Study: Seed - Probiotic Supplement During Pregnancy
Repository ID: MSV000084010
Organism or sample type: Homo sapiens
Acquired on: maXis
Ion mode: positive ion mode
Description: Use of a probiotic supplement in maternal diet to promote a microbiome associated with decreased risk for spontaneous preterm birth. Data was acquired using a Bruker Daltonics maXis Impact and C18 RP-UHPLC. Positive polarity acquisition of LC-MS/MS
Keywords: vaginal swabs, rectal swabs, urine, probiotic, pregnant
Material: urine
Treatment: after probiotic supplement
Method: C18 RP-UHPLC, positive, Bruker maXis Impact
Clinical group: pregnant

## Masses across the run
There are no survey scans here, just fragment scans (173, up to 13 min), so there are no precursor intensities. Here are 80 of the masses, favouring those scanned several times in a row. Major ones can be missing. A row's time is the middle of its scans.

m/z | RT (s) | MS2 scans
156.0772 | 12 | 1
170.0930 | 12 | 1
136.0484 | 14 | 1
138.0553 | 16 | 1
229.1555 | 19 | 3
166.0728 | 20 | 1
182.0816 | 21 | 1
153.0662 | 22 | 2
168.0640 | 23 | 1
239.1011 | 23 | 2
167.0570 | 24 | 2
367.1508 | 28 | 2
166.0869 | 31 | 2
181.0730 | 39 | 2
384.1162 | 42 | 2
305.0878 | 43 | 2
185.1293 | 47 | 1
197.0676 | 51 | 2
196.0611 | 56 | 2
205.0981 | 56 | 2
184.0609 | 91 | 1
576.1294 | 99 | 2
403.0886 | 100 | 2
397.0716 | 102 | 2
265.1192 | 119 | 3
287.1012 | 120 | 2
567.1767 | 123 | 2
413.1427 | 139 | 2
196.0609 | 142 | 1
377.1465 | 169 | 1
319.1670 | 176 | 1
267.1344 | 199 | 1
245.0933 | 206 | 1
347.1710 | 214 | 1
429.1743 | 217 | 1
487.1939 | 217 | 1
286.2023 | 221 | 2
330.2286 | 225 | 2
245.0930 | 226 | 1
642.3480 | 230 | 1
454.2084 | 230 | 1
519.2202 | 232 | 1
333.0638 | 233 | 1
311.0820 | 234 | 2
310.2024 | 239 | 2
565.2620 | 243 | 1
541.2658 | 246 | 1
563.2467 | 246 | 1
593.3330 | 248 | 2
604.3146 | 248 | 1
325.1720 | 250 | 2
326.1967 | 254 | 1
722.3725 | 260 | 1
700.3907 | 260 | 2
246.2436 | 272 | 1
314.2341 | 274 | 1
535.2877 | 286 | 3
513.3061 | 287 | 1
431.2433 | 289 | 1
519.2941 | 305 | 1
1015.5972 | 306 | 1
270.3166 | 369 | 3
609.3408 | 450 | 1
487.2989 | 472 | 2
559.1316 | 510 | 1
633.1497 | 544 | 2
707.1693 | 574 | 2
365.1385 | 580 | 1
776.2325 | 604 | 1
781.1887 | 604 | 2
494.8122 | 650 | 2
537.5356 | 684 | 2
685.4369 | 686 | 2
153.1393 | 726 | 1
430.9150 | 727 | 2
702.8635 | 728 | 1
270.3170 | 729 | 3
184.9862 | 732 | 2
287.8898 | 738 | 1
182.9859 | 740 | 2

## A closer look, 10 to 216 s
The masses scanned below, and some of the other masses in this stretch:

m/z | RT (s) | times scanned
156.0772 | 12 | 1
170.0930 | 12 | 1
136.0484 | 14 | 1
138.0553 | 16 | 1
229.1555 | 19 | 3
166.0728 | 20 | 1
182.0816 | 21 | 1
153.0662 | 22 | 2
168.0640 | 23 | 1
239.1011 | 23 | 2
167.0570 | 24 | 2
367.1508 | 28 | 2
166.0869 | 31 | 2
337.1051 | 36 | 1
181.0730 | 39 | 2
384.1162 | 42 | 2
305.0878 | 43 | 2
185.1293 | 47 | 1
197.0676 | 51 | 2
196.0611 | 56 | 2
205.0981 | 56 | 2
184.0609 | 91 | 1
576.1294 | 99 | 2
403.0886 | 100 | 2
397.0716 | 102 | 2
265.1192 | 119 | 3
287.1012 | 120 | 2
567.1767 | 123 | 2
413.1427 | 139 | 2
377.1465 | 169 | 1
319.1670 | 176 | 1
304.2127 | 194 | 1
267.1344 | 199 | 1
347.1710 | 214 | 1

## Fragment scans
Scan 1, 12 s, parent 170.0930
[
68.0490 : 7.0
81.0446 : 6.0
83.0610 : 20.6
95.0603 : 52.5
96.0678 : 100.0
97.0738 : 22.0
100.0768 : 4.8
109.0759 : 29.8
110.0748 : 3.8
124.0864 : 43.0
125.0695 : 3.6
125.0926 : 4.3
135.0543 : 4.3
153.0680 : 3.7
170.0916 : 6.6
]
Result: Likely 3-methylhistidine, Cn1cncc1CC(N)C(=O)O (C7H11N3O2, [M+H]+).
Chance of each structure for C7H11N3O2 [M+H]+:
- 3-methylhistidine, Cn1cncc1CC(N)C(=O)O, p=0.75
- 1-Methyl-L-histidine, Cn1cnc(CC(N)C(=O)O)c1, p=0.05
- none of these, p=0.20
Peaks:
- m/z 68.0490 C4H6N+
- m/z 81.0446 C4H5N2+ (*c1cncn1C)
- m/z 83.0610 C4H7N2+ (*c1cncn1C)
- m/z 95.0603 C5H7N2+ (*Cc1cncn1C)
- m/z 100.0768 C5H10NO+ (C2H2N2O lost)
- m/z 109.0759 C6H9N2+ (CH3NO2 lost)
- m/z 124.0864 C6H10N3+ (CH2O2 lost)
- m/z 170.0916 precursor

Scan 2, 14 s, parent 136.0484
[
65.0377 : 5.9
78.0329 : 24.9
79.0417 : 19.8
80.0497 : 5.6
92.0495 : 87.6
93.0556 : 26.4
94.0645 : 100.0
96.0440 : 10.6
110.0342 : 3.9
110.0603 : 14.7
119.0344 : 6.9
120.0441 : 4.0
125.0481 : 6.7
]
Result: No annotation.

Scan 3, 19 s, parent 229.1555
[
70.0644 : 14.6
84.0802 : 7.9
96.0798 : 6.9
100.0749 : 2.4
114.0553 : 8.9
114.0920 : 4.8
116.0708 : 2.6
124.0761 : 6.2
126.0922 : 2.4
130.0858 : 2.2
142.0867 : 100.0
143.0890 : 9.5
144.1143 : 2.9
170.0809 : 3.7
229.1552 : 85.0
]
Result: Tentatively Tmap, CC(C(=O)N1CCCC1C(=O)[O-])[N+](C)(C)C (C11H21N2O3, [M]+).
Chance of each structure:
- Tmap, CC(C(=O)N1CCCC1C(=O)[O-])[N+](C)(C)C as [M]+, p=0.67
- C[N+](C)(C)CCC(=O)N1CCCC1C(=O)O as [M]+ (in silico), p=0.03
- none of these, p=0.30
Peaks:
- m/z 70.0644 C4H8N+
- m/z 84.0802 C5H10N+
- m/z 114.0553 C5H8NO2+
- m/z 114.0920 C6H12NO+
- m/z 124.0761 C7H10NO+
- m/z 142.0867 C7H12NO2+ (C4H9NO lost)
- m/z 229.1552 precursor

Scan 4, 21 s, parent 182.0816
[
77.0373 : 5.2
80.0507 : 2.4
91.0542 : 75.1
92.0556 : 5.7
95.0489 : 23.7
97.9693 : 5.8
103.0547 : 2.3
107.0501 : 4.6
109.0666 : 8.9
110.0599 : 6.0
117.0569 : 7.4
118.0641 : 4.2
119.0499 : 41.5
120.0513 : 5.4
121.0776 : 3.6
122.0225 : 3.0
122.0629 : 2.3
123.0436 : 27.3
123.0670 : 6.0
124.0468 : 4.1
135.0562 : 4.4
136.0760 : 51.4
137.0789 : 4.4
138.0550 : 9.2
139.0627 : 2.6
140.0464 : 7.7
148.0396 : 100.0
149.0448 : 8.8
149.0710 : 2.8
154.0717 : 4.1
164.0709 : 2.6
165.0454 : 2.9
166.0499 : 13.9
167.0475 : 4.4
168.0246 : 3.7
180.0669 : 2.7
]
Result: Likely Tyrosine, NC(Cc1ccc(O)cc1)C(=O)O (C9H11NO3, [M+H]+). Class: Carboxylic acids and derivatives.
Chance of each structure for C9H11NO3 [M+H]+:
- Tyrosine, NC(Cc1ccc(O)cc1)C(=O)O, p=0.72
- none of these, p=0.28
Peaks:
- m/z 91.0542 C7H7+ benzyl/tropylium
- m/z 95.0489 C6H7O+ (*c1ccc(O)cc1)
- m/z 107.0501 C7H7O+ hydroxybenzyl
- m/z 110.0599 C6H8NO+ (C3H4O2 lost)
- m/z 119.0499 C8H7O+ (CH5NO2 lost)
- m/z 123.0436 C7H7O2+ (C2H5NO lost)
- m/z 136.0760 C8H10NO+ tyrosine immonium
- m/z 138.0550 C7H8NO2+ (C2H4O lost)
- m/z 148.0396 C8H6NO2+
- m/z 166.0499 C8H8NO3+ (CH4 lost)

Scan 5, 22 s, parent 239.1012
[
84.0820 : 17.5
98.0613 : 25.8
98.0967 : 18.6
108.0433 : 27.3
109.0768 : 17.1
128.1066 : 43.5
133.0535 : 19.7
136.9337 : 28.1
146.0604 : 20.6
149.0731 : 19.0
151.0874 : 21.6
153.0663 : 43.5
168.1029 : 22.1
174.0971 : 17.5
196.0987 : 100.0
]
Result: Composition C9H16N2NaO4+; not identified further. This scan alone may not settle the call.

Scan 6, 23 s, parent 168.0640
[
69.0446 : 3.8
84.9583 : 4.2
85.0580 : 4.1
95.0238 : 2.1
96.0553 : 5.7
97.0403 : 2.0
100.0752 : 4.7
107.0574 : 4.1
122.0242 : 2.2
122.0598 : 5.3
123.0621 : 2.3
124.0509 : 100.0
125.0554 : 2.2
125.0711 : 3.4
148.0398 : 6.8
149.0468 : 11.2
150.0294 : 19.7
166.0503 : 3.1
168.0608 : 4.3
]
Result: Best ion formula, uncertain: C6H11NNaO3+. This ion alone may not settle the call.

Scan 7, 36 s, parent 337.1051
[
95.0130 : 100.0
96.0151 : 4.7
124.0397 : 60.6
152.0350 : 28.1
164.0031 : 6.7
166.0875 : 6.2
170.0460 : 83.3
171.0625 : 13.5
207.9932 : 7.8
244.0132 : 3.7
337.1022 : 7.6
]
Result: By mass alone: 124.0397 C6H6NO2+, 95.0130 C5H3O2+.

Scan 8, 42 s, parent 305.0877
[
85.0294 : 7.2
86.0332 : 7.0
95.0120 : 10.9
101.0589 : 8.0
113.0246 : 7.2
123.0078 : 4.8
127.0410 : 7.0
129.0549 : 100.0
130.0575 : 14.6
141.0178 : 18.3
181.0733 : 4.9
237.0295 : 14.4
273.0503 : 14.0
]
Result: C12H17O9+; most likely C12H16O9 as [M+H]+. No structure assigned. This scan alone may not settle the call.
Chance of each structure for C12H16O9 [M+H]+:
- CC1=C(OC2OC(C(=O)O)C(O)C(O)C2O)C(=O)C(C)O1 (in silico), p=0.11
- none of these, p=0.89
Peaks:
- m/z 85.0294 C4H5O2+
- m/z 95.0120 C5H3O2+
- m/z 101.0589 C5H9O2+
- m/z 129.0549 C6H9O3+
- m/z 141.0178 C6H5O4+

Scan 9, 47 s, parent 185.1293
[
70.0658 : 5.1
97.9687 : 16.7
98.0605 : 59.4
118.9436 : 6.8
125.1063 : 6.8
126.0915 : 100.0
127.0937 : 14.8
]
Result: Likely N-[3-(2-oxopyrrolidin-1-yl)propyl]acetamide, CC(=O)NCCCN1CCCC1=O (C9H16N2O2, [M+H]+). Class: Pyrrolidines.
Chance of each structure for C9H16N2O2 [M+H]+:
- N-[3-(2-oxopyrrolidin-1-yl)propyl]acetamide, CC(=O)NCCCN1CCCC1=O, p=0.75
- none of these, p=0.25
Peaks:
- m/z 70.0658 C4H8N+ pyrrolinium (proline/pyrrolidine immonium)
- m/z 98.0605 C5H8NO+ (C4H9NO lost)
- m/z 126.0915 C7H12NO+ (*CCCN1CCCC1=O)

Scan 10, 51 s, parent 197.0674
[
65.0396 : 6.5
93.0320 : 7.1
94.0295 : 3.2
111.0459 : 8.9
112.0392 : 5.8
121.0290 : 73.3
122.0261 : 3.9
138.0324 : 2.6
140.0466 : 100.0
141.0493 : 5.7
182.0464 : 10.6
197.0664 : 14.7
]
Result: Tentatively 1,7-dimethyluric acid, Cn1c(=O)[nH]c2[nH]c(=O)n(C)c2c1=O (C7H8N4O3, [M+H]+).

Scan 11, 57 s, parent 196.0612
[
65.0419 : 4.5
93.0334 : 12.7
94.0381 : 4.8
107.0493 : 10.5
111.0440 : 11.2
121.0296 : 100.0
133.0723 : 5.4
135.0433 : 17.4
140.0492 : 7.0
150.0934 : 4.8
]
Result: Composition C9H10NO4+; not identified further. This scan alone may not settle the call.

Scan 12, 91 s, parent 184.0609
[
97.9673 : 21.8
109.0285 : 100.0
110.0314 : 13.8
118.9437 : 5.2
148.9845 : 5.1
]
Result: Best ion formula, uncertain: C8H10NO4+.
Peaks:
- m/z 109.0285 C6H5O2+ (C2H5NO2 lost)

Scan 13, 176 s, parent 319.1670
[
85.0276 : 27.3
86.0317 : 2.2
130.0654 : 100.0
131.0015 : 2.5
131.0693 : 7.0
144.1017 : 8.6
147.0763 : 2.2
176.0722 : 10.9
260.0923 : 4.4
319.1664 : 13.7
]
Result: Tentatively C[N+](C)(C)CC(CC(=O)[O-])OC(=O)Cc1c[nH]c2ccccc12 (C17H22N2O4, [M+H]+).
Chance of each structure for C17H22N2O4 [M+H]+:
- C[N+](C)(C)CC(CC(=O)[O-])OC(=O)Cc1c[nH]c2ccccc12, p=0.64
- none of these, p=0.36
Peaks:
- m/z 85.0276 C4H5O2+
- m/z 130.0654 C9H8N+
- m/z 144.1017 C7H14NO2+
- m/z 260.0923 C14H14NO4+ (C3H9N lost)
- m/z 319.1664 precursor

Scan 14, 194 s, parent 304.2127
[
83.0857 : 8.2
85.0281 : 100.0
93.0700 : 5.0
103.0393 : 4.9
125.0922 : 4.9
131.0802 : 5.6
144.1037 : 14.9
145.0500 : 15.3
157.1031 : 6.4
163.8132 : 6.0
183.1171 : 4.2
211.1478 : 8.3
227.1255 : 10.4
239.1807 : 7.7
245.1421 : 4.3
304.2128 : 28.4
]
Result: Composition C15H30NO5+; not identified further. This scan alone may not settle the call.
Peaks:
- m/z 83.0857 C6H11+
- m/z 85.0281 C4H5O2+
- m/z 93.0700 C7H9+
- m/z 103.0393 C4H7O3+
- m/z 145.0500 C6H9O4+
- m/z 304.2128 precursor

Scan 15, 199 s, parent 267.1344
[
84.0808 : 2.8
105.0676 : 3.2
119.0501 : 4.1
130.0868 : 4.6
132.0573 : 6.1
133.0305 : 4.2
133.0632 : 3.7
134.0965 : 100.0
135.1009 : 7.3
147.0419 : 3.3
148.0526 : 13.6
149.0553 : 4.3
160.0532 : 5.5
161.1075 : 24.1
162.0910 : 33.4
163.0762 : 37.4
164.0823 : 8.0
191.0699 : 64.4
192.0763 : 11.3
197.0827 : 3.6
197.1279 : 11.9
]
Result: C13H19N2O4+; most likely C13H18N2O4 as [M+H]+. No structure assigned. This ion alone may not settle the call.
Peaks:
- m/z 119.0501 C8H7O+
- m/z 130.0868 C6H12NO2+
- m/z 134.0965 C9H12N+
- m/z 148.0526 C9H8O2+•
- m/z 161.1075 C10H13N2+
- m/z 162.0910 C10H12NO+
- m/z 163.0762 C10H11O2+
- m/z 191.0699 C11H11O3+ (C2H8N2O lost)
- m/z 197.1279 C10H17N2O2+ (C3H2O2 lost)

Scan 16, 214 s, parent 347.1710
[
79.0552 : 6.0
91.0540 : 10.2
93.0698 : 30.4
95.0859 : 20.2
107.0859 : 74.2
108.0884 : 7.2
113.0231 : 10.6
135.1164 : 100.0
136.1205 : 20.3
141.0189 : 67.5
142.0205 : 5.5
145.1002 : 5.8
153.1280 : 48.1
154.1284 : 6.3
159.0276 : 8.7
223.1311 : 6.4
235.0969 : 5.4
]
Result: C16H27O8+; most likely C16H26O8 as [M+H]+. No structure assigned.
Peaks:
- m/z 79.0552 C6H7+
- m/z 91.0540 C7H7+
- m/z 93.0698 C7H9+
- m/z 95.0859 C7H11+
- m/z 107.0859 C8H11+
- m/z 113.0231 C5H5O3+
- m/z 135.1164 C10H15+
- m/z 141.0189 C6H5O4+
- m/z 153.1280 C10H17O+
- m/z 235.0969 C13H15O4+

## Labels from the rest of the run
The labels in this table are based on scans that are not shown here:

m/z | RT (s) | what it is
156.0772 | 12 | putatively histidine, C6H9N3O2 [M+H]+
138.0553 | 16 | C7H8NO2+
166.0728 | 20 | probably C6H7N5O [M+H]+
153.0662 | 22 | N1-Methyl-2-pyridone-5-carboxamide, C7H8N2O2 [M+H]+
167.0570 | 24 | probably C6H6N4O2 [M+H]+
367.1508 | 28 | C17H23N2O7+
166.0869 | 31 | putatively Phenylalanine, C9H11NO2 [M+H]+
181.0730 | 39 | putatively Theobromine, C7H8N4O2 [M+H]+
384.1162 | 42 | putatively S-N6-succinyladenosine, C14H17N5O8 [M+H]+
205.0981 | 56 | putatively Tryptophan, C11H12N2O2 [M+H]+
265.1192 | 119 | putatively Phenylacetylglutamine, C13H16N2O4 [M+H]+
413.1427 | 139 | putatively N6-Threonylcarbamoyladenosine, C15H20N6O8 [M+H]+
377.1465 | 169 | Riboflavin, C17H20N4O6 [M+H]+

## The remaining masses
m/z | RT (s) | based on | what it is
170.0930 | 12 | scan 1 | likely 3-methylhistidine, C7H11N3O2 [M+H]+
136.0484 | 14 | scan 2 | unassigned
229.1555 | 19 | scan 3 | tentatively Tmap, C11H21N2O3 [M]+
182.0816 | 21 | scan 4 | likely Tyrosine, C9H11NO3 [M+H]+
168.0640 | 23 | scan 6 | tentatively C6H11NNaO3+
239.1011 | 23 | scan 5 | probably C9H16N2NaO4+
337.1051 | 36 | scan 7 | unassigned
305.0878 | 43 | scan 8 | probably C12H16O9 [M+H]+
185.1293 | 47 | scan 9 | likely N-[3-(2-oxopyrrolidin-1-yl)propyl]acetamide, C9H16N2O2 [M+H]+
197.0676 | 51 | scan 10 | tentatively 1,7-dimethyluric acid, C7H8N4O3 [M+H]+
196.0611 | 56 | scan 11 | probably C9H10NO4+
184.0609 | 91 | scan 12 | tentatively C8H10NO4+
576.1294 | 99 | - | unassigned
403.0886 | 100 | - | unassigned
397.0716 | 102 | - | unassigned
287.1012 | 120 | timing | probably [M+Na]+ of the molecule that gives 265.1192 (putatively Phenylacetylglutamine)
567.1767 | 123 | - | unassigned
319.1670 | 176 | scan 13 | tentatively C[N+](C)(C)CC(CC(=O)[O-])OC(=O)Cc1c[nH]c2ccccc12, C17H22N2O4 [M+H]+
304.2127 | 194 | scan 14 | probably C15H30NO5+
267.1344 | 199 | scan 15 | probably C13H18N2O4 [M+H]+
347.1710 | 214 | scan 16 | probably C16H26O8 [M+H]+

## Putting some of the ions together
- At 119 s, 2 masses probably come from one molecule, putatively Phenylacetylglutamine (C13H16N2O4): 265.1192 [M+H]+ and 287.1012 [M+Na]+.